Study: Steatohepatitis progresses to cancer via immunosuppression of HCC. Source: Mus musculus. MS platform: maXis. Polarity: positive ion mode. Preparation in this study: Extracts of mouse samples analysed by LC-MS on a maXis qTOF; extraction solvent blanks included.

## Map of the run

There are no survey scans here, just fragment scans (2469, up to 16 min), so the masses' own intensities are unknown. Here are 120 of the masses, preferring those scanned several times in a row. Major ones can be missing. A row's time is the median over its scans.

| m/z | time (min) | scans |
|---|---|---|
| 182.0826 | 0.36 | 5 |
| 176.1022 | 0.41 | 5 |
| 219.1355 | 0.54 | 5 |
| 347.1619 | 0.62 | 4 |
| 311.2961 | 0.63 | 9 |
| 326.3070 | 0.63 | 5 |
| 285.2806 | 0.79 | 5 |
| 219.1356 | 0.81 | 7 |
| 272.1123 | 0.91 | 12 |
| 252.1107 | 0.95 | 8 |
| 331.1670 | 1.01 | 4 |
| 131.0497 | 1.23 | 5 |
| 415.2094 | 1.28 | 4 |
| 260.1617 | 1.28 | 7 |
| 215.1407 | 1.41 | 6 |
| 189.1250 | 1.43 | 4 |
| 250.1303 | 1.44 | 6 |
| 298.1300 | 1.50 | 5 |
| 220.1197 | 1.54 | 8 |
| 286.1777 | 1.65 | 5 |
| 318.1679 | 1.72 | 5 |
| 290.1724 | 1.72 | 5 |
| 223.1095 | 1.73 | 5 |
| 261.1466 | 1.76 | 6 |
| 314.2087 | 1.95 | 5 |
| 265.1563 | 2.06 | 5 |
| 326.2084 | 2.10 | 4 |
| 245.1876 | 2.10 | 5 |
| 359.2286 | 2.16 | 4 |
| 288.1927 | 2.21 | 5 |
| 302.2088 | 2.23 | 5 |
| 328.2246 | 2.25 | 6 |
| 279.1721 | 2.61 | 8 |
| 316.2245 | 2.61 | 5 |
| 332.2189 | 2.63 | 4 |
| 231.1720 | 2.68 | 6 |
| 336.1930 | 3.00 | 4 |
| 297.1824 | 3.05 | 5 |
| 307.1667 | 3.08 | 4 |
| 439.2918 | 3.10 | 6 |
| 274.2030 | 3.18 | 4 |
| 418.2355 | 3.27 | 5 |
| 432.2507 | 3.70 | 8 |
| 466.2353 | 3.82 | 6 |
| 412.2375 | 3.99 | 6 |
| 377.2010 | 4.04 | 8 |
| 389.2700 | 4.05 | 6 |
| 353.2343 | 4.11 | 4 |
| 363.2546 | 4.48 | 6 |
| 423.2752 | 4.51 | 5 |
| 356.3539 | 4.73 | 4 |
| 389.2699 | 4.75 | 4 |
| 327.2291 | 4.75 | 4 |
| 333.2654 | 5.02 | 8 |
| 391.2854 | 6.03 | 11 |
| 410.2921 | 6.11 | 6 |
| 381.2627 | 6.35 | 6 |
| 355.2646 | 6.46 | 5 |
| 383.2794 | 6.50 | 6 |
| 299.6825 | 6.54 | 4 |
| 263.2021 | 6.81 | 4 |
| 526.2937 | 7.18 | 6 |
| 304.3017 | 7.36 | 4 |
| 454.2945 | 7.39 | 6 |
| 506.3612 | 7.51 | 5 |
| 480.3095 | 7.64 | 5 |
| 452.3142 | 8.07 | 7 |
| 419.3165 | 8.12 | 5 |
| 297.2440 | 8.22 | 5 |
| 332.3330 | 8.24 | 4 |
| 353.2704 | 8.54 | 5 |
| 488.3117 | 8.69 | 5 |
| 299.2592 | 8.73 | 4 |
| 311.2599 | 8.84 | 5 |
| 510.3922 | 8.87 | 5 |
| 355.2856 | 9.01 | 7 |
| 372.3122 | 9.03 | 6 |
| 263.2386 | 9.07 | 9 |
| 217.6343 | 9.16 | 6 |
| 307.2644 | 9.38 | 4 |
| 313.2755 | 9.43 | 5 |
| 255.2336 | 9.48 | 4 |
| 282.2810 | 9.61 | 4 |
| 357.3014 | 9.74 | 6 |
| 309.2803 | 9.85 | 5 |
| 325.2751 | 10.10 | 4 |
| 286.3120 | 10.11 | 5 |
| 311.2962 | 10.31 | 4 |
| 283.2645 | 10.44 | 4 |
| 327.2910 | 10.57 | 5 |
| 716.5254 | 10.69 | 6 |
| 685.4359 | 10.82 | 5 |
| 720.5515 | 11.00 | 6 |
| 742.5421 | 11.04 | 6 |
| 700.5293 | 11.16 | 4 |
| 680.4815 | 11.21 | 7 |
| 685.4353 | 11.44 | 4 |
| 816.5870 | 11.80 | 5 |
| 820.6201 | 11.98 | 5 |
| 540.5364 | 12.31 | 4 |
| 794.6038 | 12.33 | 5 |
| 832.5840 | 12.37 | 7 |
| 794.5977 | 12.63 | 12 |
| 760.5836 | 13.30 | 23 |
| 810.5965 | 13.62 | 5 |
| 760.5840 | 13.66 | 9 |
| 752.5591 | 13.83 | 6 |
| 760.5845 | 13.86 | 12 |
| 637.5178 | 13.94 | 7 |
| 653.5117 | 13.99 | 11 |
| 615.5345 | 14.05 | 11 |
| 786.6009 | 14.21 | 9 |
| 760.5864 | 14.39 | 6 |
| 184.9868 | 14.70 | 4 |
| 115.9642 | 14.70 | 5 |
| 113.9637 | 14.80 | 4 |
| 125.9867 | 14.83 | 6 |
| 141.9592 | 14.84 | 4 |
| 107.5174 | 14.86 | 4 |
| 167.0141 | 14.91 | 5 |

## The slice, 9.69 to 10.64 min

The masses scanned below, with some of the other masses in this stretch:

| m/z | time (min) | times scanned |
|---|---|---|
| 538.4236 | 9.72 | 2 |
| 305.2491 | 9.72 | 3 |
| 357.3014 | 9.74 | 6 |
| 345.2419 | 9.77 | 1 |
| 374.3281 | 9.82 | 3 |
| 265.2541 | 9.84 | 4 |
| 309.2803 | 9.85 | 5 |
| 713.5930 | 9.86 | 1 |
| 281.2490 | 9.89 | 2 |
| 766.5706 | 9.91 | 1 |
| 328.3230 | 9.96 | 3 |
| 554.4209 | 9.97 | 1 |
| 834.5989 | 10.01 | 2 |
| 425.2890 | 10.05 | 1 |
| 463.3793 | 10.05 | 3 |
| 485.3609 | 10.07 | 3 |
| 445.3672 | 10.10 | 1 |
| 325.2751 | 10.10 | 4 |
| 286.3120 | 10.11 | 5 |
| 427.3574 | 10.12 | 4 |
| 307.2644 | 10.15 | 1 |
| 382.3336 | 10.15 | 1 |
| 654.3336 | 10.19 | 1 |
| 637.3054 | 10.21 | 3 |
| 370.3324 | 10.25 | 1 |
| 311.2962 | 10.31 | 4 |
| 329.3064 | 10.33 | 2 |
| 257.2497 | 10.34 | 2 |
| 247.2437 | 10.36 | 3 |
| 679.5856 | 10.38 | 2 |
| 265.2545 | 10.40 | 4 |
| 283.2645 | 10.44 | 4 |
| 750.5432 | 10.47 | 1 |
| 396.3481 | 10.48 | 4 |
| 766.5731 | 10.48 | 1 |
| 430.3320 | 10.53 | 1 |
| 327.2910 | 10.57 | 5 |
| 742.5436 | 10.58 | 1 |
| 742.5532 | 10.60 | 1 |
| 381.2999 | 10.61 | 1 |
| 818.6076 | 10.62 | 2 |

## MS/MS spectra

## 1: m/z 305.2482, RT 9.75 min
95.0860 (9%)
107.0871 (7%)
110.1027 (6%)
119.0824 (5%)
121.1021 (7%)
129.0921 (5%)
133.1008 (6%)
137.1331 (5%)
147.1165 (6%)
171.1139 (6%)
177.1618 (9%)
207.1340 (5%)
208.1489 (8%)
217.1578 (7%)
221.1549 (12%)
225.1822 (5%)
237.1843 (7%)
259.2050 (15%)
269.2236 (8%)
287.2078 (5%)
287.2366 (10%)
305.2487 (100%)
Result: The ion is C20H33O2+. (p = 1.00).
Peak formulas, by exact mass:
  305.2487 C20H33O2+ precursor
  287.2366 C20H31O+
  259.2050 C18H27O+
  237.1843 C15H25O2+
  221.1549 C14H21O2+
  217.1578 C15H21O+
  147.1165 C11H15+
  137.1331 C10H17+
  133.1008 C10H13+
  129.0921 C7H13O2+
  121.1021 C9H13+
  107.0871 C8H11+
  95.0860 C7H11+

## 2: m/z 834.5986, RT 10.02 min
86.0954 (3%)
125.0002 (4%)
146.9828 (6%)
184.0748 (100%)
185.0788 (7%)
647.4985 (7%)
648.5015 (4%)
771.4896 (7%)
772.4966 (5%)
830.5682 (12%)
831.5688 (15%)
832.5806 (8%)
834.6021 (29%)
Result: Probably PC 40:6, C48H84NO8P, as [M+H]+. (p = 0.82).
Peak formulas, by exact mass:
  834.6021 C48H85NO8P+ precursor
  648.5015 C35H71NO7P+
  647.4985 C36H72O7P+
  146.9828 C4H4O4P+
  125.0002 C2H6O4P+

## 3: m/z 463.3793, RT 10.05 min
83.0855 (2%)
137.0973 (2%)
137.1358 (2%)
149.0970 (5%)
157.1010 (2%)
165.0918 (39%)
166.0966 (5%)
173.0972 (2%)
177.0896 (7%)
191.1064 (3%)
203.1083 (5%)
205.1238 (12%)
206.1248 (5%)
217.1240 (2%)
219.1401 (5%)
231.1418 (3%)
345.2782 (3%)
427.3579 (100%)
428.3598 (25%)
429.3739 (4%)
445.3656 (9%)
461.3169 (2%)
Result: The ion is C29H51O4+. (p = 1.00). Likely class: Prenol lipids.
Peak formulas, by exact mass:
  445.3656 C29H49O3+
  427.3579 C29H47O2+
  219.1401 C14H19O2+
  205.1238 C13H17O2+
  203.1083 C13H15O2+
  177.0896 C11H13O2+
  165.0918 C10H13O2+
  149.0970 C10H13O+

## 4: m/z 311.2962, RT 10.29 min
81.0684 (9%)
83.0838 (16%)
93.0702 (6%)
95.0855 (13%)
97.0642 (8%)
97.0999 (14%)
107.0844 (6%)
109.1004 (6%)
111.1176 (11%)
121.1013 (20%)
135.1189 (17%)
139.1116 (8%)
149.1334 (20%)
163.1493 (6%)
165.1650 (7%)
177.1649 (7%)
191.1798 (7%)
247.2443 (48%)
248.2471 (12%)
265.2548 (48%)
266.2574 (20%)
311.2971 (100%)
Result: Ion C20H39O2+, likely [M+H]+ of C20H38O2; structure open. (p = 0.97). Likely class: Fatty Acyls.
Peak formulas, by exact mass:
  311.2971 C20H39O2+ precursor
  265.2548 C18H33O+
  247.2443 C18H31+
  165.1650 C12H21+
  163.1493 C12H19+
  149.1334 C11H17+
  139.1116 C9H15O+
  121.1013 C9H13+
  111.1176 C8H15+
  109.1004 C8H13+
  107.0844 C8H11+
  97.0999 C7H13+
  97.0642 C6H9O+
  95.0855 C7H11+
  93.0702 C7H9+
  81.0684 C6H9+

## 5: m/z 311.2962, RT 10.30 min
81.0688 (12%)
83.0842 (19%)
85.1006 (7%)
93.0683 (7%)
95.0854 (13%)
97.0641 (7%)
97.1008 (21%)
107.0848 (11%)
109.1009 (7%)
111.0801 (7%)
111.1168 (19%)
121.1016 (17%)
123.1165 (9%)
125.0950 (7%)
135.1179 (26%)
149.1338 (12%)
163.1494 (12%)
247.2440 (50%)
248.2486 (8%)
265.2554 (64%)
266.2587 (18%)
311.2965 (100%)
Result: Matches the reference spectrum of FA 18:1 ethyl ester: C20H38O2, ion [M+H]+. Class: fatty acid ester.
Peak formulas, by exact mass:
  311.2965 C20H39O2+ precursor
  265.2554 C18H33O+
  247.2440 C18H31+
  163.1494 C12H19+
  149.1338 C11H17+
  135.1179 C10H15+
  125.0950 C8H13O+
  123.1165 C9H15+
  121.1016 C9H13+
  111.1168 C8H15+
  111.0801 C7H11O+
  109.1009 C8H13+
  107.0848 C8H11+
  97.1008 C7H13+
  97.0641 C6H9O+
  95.0854 C7H11+
  85.1006 C6H13+
  83.0842 C6H11+
  81.0688 C6H9+

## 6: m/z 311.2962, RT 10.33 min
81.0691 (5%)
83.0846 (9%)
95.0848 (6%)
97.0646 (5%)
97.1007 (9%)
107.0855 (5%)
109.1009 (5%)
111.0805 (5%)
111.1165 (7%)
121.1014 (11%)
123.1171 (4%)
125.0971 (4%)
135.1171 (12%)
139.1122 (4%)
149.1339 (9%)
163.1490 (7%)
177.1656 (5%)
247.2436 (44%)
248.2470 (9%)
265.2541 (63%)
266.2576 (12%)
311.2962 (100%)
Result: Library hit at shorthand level: FA 18:1 ethyl ester | C20H38O2 | [M+H]+. Class: fatty acid ester.
Peak formulas, by exact mass:
  311.2962 C20H39O2+ precursor
  265.2541 C18H33O+
  247.2436 C18H31+
  163.1490 C12H19+
  149.1339 C11H17+
  139.1122 C9H15O+
  135.1171 C10H15+
  125.0971 C8H13O+
  123.1171 C9H15+
  121.1014 C9H13+
  111.1165 C8H15+
  111.0805 C7H11O+
  109.1009 C8H13+
  107.0855 C8H11+
  97.1007 C7H13+
  97.0646 C6H9O+
  95.0848 C7H11+
  83.0846 C6H11+
  81.0691 C6H9+

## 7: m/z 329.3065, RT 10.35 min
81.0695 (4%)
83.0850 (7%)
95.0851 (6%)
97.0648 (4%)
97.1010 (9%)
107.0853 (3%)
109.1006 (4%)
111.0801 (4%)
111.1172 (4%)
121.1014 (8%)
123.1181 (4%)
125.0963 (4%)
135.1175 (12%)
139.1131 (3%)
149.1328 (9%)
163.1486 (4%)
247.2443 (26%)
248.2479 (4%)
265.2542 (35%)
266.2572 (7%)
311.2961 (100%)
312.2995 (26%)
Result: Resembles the [M+H]+ spectrum of Methyl 12-hydroxyoctadecanoate (CCCCCCC(O)CCCCCCCCCCC(=O)OC, m/z 315.2894); the precursor differs by +CH2. That gives C20H40O3 ([M+H]+). Most simply one more CH2 (methylated form or homolog), position undetermined. The formula is firmer than the structure.
Peak formulas, by exact mass:
  311.2961 C20H39O2+
  265.2542 C18H33O+
  247.2443 C18H31+
  163.1486 C12H19+
  149.1328 C11H17+
  139.1131 C9H15O+
  135.1175 C10H15+
  125.0963 C8H13O+
  123.1181 C9H15+
  121.1014 C9H13+
  111.1172 C8H15+
  111.0801 C7H11O+
  109.1006 C8H13+
  107.0853 C8H11+
  97.1010 C7H13+
  97.0648 C6H9O+
  95.0851 C7H11+
  83.0850 C6H11+
  81.0695 C6H9+

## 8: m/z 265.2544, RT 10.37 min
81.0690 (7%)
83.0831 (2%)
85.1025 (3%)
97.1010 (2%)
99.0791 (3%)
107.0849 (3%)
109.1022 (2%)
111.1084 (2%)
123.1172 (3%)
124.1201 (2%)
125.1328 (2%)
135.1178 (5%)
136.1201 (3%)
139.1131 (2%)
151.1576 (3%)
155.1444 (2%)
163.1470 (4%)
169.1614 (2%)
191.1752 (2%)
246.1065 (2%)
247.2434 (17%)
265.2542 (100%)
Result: The ion is C18H33O+. (p = 0.98).
Structure candidates for C18H32O [M+H]+, most likely first:
  CC(C)CCCC(C)C1CCC2C(=O)CCCC21C (6%)
  CC(=O)C1CC2C(CC1C)C(C)(C)C(C)CC2(C)C (4%)
  none of these (90%)
Peak formulas, by exact mass:
  265.2542 C18H33O+ precursor
  247.2434 C18H31+
  163.1470 C12H19+
  155.1444 C10H19O+
  139.1131 C9H15O+
  135.1178 C10H15+
  125.1328 C9H17+
  123.1172 C9H15+
  109.1022 C8H13+
  107.0849 C8H11+
  99.0791 C6H11O+
  97.1010 C7H13+
  85.1025 C6H13+
  81.0690 C6H9+

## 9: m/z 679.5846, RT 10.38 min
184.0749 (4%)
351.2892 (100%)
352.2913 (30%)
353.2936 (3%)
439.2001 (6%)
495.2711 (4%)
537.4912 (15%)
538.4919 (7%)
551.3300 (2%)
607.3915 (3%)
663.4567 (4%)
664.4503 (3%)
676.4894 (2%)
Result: Elutes with scan 7, and the two masses fit one molecule, C20H40O3, as [M+H]+ there and [2M+Na]+ here. So this ion is probably C40H80NaO6+.

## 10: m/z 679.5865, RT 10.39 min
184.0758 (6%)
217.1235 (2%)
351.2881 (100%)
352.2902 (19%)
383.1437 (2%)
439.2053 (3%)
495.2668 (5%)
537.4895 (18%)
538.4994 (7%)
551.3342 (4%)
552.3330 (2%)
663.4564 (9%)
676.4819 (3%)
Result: Elutes with scan 7, and together they fit one molecule, C20H40O3, as [M+H]+ there and [2M+Na]+ here. That would make the ion C40H80NaO6+.

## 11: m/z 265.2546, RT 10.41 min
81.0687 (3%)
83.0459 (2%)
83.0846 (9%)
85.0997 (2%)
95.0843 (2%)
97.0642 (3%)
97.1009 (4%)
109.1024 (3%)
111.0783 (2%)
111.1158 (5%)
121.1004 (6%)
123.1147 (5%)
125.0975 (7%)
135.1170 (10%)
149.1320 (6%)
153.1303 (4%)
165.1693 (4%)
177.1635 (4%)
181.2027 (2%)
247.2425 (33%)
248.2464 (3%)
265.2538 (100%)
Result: The ion is C18H33O+. (p = 1.00).
Peak formulas, by exact mass:
  265.2538 C18H33O+ precursor
  247.2425 C18H31+
  177.1635 C13H21+
  149.1320 C11H17+
  135.1170 C10H15+
  125.0975 C8H13O+
  121.1004 C9H13+
  111.1158 C8H15+
  109.1024 C8H13+
  97.1009 C7H13+
  97.0642 C6H9O+
  95.0843 C7H11+
  85.0997 C6H13+
  83.0846 C6H11+
  81.0687 C6H9+

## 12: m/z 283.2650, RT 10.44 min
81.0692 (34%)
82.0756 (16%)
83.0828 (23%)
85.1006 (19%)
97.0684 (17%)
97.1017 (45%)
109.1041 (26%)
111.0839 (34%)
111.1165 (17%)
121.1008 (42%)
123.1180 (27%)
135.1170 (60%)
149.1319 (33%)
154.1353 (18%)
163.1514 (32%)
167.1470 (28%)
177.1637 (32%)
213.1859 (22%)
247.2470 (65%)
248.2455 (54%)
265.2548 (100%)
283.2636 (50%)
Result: The ion is C18H35O2+. (p = 0.97).
Peak formulas, by exact mass:
  283.2636 C18H35O2+ precursor
  265.2548 C18H33O+
  213.1859 C13H25O2+
  149.1319 C11H17+
  135.1170 C10H15+
  123.1180 C9H15+
  121.1008 C9H13+
  111.1165 C8H15+
  97.1017 C7H13+
  85.1006 C6H13+
  81.0692 C6H9+

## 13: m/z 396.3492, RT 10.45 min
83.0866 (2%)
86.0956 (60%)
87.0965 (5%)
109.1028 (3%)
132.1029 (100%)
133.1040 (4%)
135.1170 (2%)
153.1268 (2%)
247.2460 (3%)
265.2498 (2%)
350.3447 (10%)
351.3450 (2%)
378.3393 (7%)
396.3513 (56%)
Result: Lipid FA 18:1 amide of leucine (C24H45NO3, [M+H]+), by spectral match. (N-acyl amide).
Peak formulas, by exact mass:
  396.3513 C24H46NO3+ precursor
  350.3447 C23H44NO+
  135.1170 C10H15+
  132.1029 C6H14NO2+
  109.1028 C8H13+
  86.0956 C5H12N+
  83.0866 C6H11+

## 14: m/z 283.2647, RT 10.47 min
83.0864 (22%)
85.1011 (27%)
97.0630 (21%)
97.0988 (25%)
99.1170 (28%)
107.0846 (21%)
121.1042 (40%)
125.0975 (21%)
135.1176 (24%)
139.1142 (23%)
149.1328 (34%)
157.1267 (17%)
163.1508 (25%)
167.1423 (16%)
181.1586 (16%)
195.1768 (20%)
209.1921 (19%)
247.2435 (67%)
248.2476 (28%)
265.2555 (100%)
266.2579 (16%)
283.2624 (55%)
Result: The ion is C18H35O2+. (p = 1.00). Likely class: Fatty Acyls.
Peak formulas, by exact mass:
  283.2624 C18H35O2+ precursor
  265.2555 C18H33O+
  247.2435 C18H31+
  209.1921 C14H25O+
  181.1586 C12H21O+
  167.1423 C11H19O+
  149.1328 C11H17+
  135.1176 C10H15+
  125.0975 C8H13O+
  107.0846 C8H11+
  99.1170 C7H15+
  85.1011 C6H13+
  83.0864 C6H11+

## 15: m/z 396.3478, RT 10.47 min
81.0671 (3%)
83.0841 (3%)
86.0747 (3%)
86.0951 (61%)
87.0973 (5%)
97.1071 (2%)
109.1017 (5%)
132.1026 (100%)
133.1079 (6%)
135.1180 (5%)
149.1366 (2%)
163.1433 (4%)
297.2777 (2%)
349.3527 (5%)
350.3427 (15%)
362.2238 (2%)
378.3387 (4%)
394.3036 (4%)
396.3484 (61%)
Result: Level 3: C24H45NO3 | [M+H]+ | FA 18:1 amide of leucine or isomer. Class: N-acyl amide.
Peak formulas, by exact mass:
  396.3484 C24H46NO3+ precursor
  350.3427 C23H44NO+
  135.1180 C10H15+
  132.1026 C6H14NO2+
  109.1017 C8H13+
  86.0951 C5H12N+
  83.0841 C6H11+

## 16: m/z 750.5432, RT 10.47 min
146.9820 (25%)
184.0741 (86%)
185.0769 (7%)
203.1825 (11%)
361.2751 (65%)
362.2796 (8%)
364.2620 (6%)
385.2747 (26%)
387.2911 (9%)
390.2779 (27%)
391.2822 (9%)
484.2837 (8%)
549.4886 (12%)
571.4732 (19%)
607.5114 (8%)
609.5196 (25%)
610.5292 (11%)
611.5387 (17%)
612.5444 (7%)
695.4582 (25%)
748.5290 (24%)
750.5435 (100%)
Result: The ion is C43H77NO7P+. (p = 1.00). Likely class: Glycerophospholipids.
Peak formulas, by exact mass:
  750.5435 C43H77NO7P+ precursor
  610.5292 C37H73NO3P+
  571.4732 C37H63O4+
  549.4886 C35H65O4+
  484.2837 C25H43NO6P+
  387.2911 C25H39O3+
  361.2751 C23H37O3+
  184.0741 C5H15NO4P+

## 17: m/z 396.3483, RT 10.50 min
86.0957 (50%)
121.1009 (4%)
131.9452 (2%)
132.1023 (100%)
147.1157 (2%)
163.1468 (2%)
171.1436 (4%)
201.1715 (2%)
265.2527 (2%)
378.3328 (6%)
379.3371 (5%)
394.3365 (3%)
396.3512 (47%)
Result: Level 3: C24H45NO3 | [M+H]+ | FA 18:1 amide of leucine or isomer. Belongs to N-acyl amide.
Peak formulas, by exact mass:
  396.3512 C24H46NO3+ precursor
  265.2527 C18H33O+
  163.1468 C12H19+
  132.1023 C6H14NO2+
  121.1009 C9H13+
  86.0957 C5H12N+

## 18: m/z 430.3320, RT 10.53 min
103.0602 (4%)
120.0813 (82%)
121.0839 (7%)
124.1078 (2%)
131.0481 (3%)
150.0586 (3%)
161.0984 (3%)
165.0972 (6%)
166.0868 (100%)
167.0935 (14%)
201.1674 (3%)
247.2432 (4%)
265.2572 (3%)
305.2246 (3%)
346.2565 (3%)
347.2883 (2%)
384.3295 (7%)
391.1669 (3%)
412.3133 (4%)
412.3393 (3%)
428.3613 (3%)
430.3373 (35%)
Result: Ion C27H44NO3+, likely [M+H]+ of C27H43NO3; structure open. (p = 0.95). Likely class: Carboxylic acids and derivatives.
Peak formulas, by exact mass:
  430.3373 C27H44NO3+ precursor
  384.3295 C26H42NO+
  247.2432 C18H31+
  166.0868 C9H12NO2+
  120.0813 C8H10N+

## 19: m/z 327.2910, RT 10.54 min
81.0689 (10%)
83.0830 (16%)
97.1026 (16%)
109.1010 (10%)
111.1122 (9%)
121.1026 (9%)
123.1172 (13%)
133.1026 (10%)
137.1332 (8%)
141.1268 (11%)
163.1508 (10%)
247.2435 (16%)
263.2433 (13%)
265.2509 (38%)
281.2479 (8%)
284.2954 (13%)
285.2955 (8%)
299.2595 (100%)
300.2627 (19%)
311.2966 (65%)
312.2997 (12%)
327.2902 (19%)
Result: The ion is C20H39O3+. (p = 0.93).
Peak formulas, by exact mass:
  327.2902 C20H39O3+ precursor
  299.2595 C18H35O3+
  281.2479 C18H33O2+
  265.2509 C18H33O+
  247.2435 C18H31+
  141.1268 C9H17O+
  137.1332 C10H17+
  133.1026 C10H13+
  123.1172 C9H15+
  121.1026 C9H13+
  109.1010 C8H13+
  97.1026 C7H13+
  81.0689 C6H9+

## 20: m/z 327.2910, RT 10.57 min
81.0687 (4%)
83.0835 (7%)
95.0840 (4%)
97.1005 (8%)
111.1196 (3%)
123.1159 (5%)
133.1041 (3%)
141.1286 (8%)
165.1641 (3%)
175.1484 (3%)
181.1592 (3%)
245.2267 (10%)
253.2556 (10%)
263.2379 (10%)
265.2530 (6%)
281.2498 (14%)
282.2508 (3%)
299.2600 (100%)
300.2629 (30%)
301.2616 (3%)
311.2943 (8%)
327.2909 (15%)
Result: Ion C20H39O3+, likely [M+H]+ of C20H38O3; structure open. (p = 0.96).
Structure candidates for C20H38O3 [M+H]+, most likely first:
  ethyl 10-oxooctadecanoate, CCCCCCCCC(=O)CCCCCCCCC(=O)OCC (25%)
  none of these (75%)
Peak formulas, by exact mass:
  327.2909 C20H39O3+ precursor
  299.2600 C18H35O3+
  281.2498 C18H33O2+
  265.2530 C18H33O+
  263.2379 C18H31O+
  253.2556 C17H33O+
  245.2267 C18H29+
  141.1286 C9H17O+
  123.1159 C9H15+
  97.1005 C7H13+
  81.0687 C6H9+

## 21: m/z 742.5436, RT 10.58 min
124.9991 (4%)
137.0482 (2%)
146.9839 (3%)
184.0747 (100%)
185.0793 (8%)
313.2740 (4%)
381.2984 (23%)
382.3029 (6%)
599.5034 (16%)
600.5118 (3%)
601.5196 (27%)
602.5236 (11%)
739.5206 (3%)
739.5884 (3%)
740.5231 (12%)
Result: The ion is C41H77NO8P+. (p = 0.98). Likely class: Glycerophospholipids.
Peak formulas, by exact mass:
  601.5196 C39H69O4+
  599.5034 C39H67O4+
  381.2984 C23H41O4+
  313.2740 C19H37O3+
  124.9991 C2H6O4P+

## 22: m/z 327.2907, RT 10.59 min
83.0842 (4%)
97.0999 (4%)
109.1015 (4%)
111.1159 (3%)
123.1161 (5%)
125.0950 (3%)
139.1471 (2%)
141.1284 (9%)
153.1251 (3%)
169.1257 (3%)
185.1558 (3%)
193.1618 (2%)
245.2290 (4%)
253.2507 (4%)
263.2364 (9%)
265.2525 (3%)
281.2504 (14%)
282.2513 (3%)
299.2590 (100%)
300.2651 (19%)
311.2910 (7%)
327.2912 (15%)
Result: Ion C20H39O3+, likely [M+H]+ of C20H38O3; structure open. (p = 0.96).
Structure candidates for C20H38O3 [M+H]+, most likely first:
  ethyl 10-oxooctadecanoate, CCCCCCCCC(=O)CCCCCCCCC(=O)OCC (25%)
  none of these (75%)
Peak formulas, by exact mass:
  327.2912 C20H39O3+ precursor
  299.2590 C18H35O3+
  281.2504 C18H33O2+
  263.2364 C18H31O+
  253.2507 C17H33O+
  245.2290 C18H29+
  141.1284 C9H17O+
  123.1161 C9H15+
  97.0999 C7H13+
  83.0842 C6H11+

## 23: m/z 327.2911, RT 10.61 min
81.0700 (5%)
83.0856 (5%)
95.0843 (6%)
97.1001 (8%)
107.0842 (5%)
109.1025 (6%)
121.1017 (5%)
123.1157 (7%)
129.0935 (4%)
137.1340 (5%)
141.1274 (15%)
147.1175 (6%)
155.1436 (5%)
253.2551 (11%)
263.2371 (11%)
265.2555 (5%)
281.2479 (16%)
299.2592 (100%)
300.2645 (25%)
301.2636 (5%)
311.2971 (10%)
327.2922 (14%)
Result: Ion C20H39O3+, likely [M+H]+ of C20H38O3; structure open. (p = 0.95).
Structure candidates for C20H38O3 [M+H]+, most likely first:
  ethyl 10-oxooctadecanoate, CCCCCCCCC(=O)CCCCCCCCC(=O)OCC (25%)
  none of these (75%)
Peak formulas, by exact mass:
  327.2922 C20H39O3+ precursor
  299.2592 C18H35O3+
  281.2479 C18H33O2+
  265.2555 C18H33O+
  263.2371 C18H31O+
  253.2551 C17H33O+
  155.1436 C10H19O+
  147.1175 C11H15+
  141.1274 C9H17O+
  137.1340 C10H17+
  123.1157 C9H15+
  121.1017 C9H13+
  109.1025 C8H13+
  107.0842 C8H11+
  97.1001 C7H13+
  95.0843 C7H11+
  83.0856 C6H11+
  81.0700 C6H9+

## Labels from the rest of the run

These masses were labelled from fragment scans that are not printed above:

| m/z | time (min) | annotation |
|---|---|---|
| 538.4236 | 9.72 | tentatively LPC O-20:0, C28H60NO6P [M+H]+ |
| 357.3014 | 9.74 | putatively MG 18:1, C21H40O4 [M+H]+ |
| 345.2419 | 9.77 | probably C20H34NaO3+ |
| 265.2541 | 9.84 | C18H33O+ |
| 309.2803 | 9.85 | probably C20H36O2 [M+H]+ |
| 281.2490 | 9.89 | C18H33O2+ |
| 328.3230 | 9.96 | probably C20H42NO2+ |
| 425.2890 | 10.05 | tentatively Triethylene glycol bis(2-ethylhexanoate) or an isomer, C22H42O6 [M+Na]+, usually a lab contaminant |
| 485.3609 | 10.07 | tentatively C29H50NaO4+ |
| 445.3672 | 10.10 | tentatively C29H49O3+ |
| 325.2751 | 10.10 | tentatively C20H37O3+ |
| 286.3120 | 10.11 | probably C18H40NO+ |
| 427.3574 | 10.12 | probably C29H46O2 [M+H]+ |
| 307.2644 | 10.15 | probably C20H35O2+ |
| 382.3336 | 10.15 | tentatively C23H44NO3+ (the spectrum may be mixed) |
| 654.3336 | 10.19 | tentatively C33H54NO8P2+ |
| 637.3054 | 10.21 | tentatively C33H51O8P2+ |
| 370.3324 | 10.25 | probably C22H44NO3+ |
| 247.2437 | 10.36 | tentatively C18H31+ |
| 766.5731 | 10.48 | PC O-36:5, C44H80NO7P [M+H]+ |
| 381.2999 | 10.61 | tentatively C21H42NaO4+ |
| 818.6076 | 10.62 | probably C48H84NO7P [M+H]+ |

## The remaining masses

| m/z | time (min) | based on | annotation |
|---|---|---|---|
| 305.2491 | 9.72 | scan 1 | C20H33O2+ |
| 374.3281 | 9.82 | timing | probably [M+NH4]+ of the molecule that gives 357.3014 (putatively MG 18:1) |
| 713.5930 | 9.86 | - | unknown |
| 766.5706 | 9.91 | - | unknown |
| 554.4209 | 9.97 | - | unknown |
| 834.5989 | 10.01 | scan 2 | likely PC 40:6, C48H84NO8P [M+H]+ |
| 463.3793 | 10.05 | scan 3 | C29H51O4+ |
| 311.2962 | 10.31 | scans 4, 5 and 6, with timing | putatively FA 18:1 ethyl ester, C20H38O2 [M+H]+, though it may just be [M+H-H2O]+ of the molecule that gives 329.3064 (C20H40O3) |
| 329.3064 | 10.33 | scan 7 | probably C20H40O3 [M+H]+ |
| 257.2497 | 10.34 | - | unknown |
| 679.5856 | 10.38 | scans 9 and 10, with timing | probably [2M+Na]+ of the molecule that gives 329.3064 (C20H40O3) |
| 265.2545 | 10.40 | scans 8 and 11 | C18H33O+ |
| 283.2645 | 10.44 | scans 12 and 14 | C18H35O2+ |
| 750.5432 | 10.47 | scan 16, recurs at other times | C43H77NO7P+ (perhaps background, or a peak's tail) |
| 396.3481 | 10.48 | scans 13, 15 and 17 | putatively FA 18:1 amide of leucine, C24H45NO3 [M+H]+ |
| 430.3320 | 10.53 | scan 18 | probably C27H43NO3 [M+H]+ |
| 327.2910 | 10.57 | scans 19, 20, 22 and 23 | probably C20H38O3 [M+H]+ |
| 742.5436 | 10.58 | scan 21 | C41H77NO8P+ |
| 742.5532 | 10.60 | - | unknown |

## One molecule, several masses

- At 9.74 min, 2 masses probably come from one molecule, putatively MG 18:1 (C21H40O4): 357.3014 [M+H]+ and 374.3281 [M+NH4]+.
- At 10.33 min, 2 masses probably come from one molecule, C20H40O3: 329.3064 [M+H]+ and 679.5856 [2M+Na]+.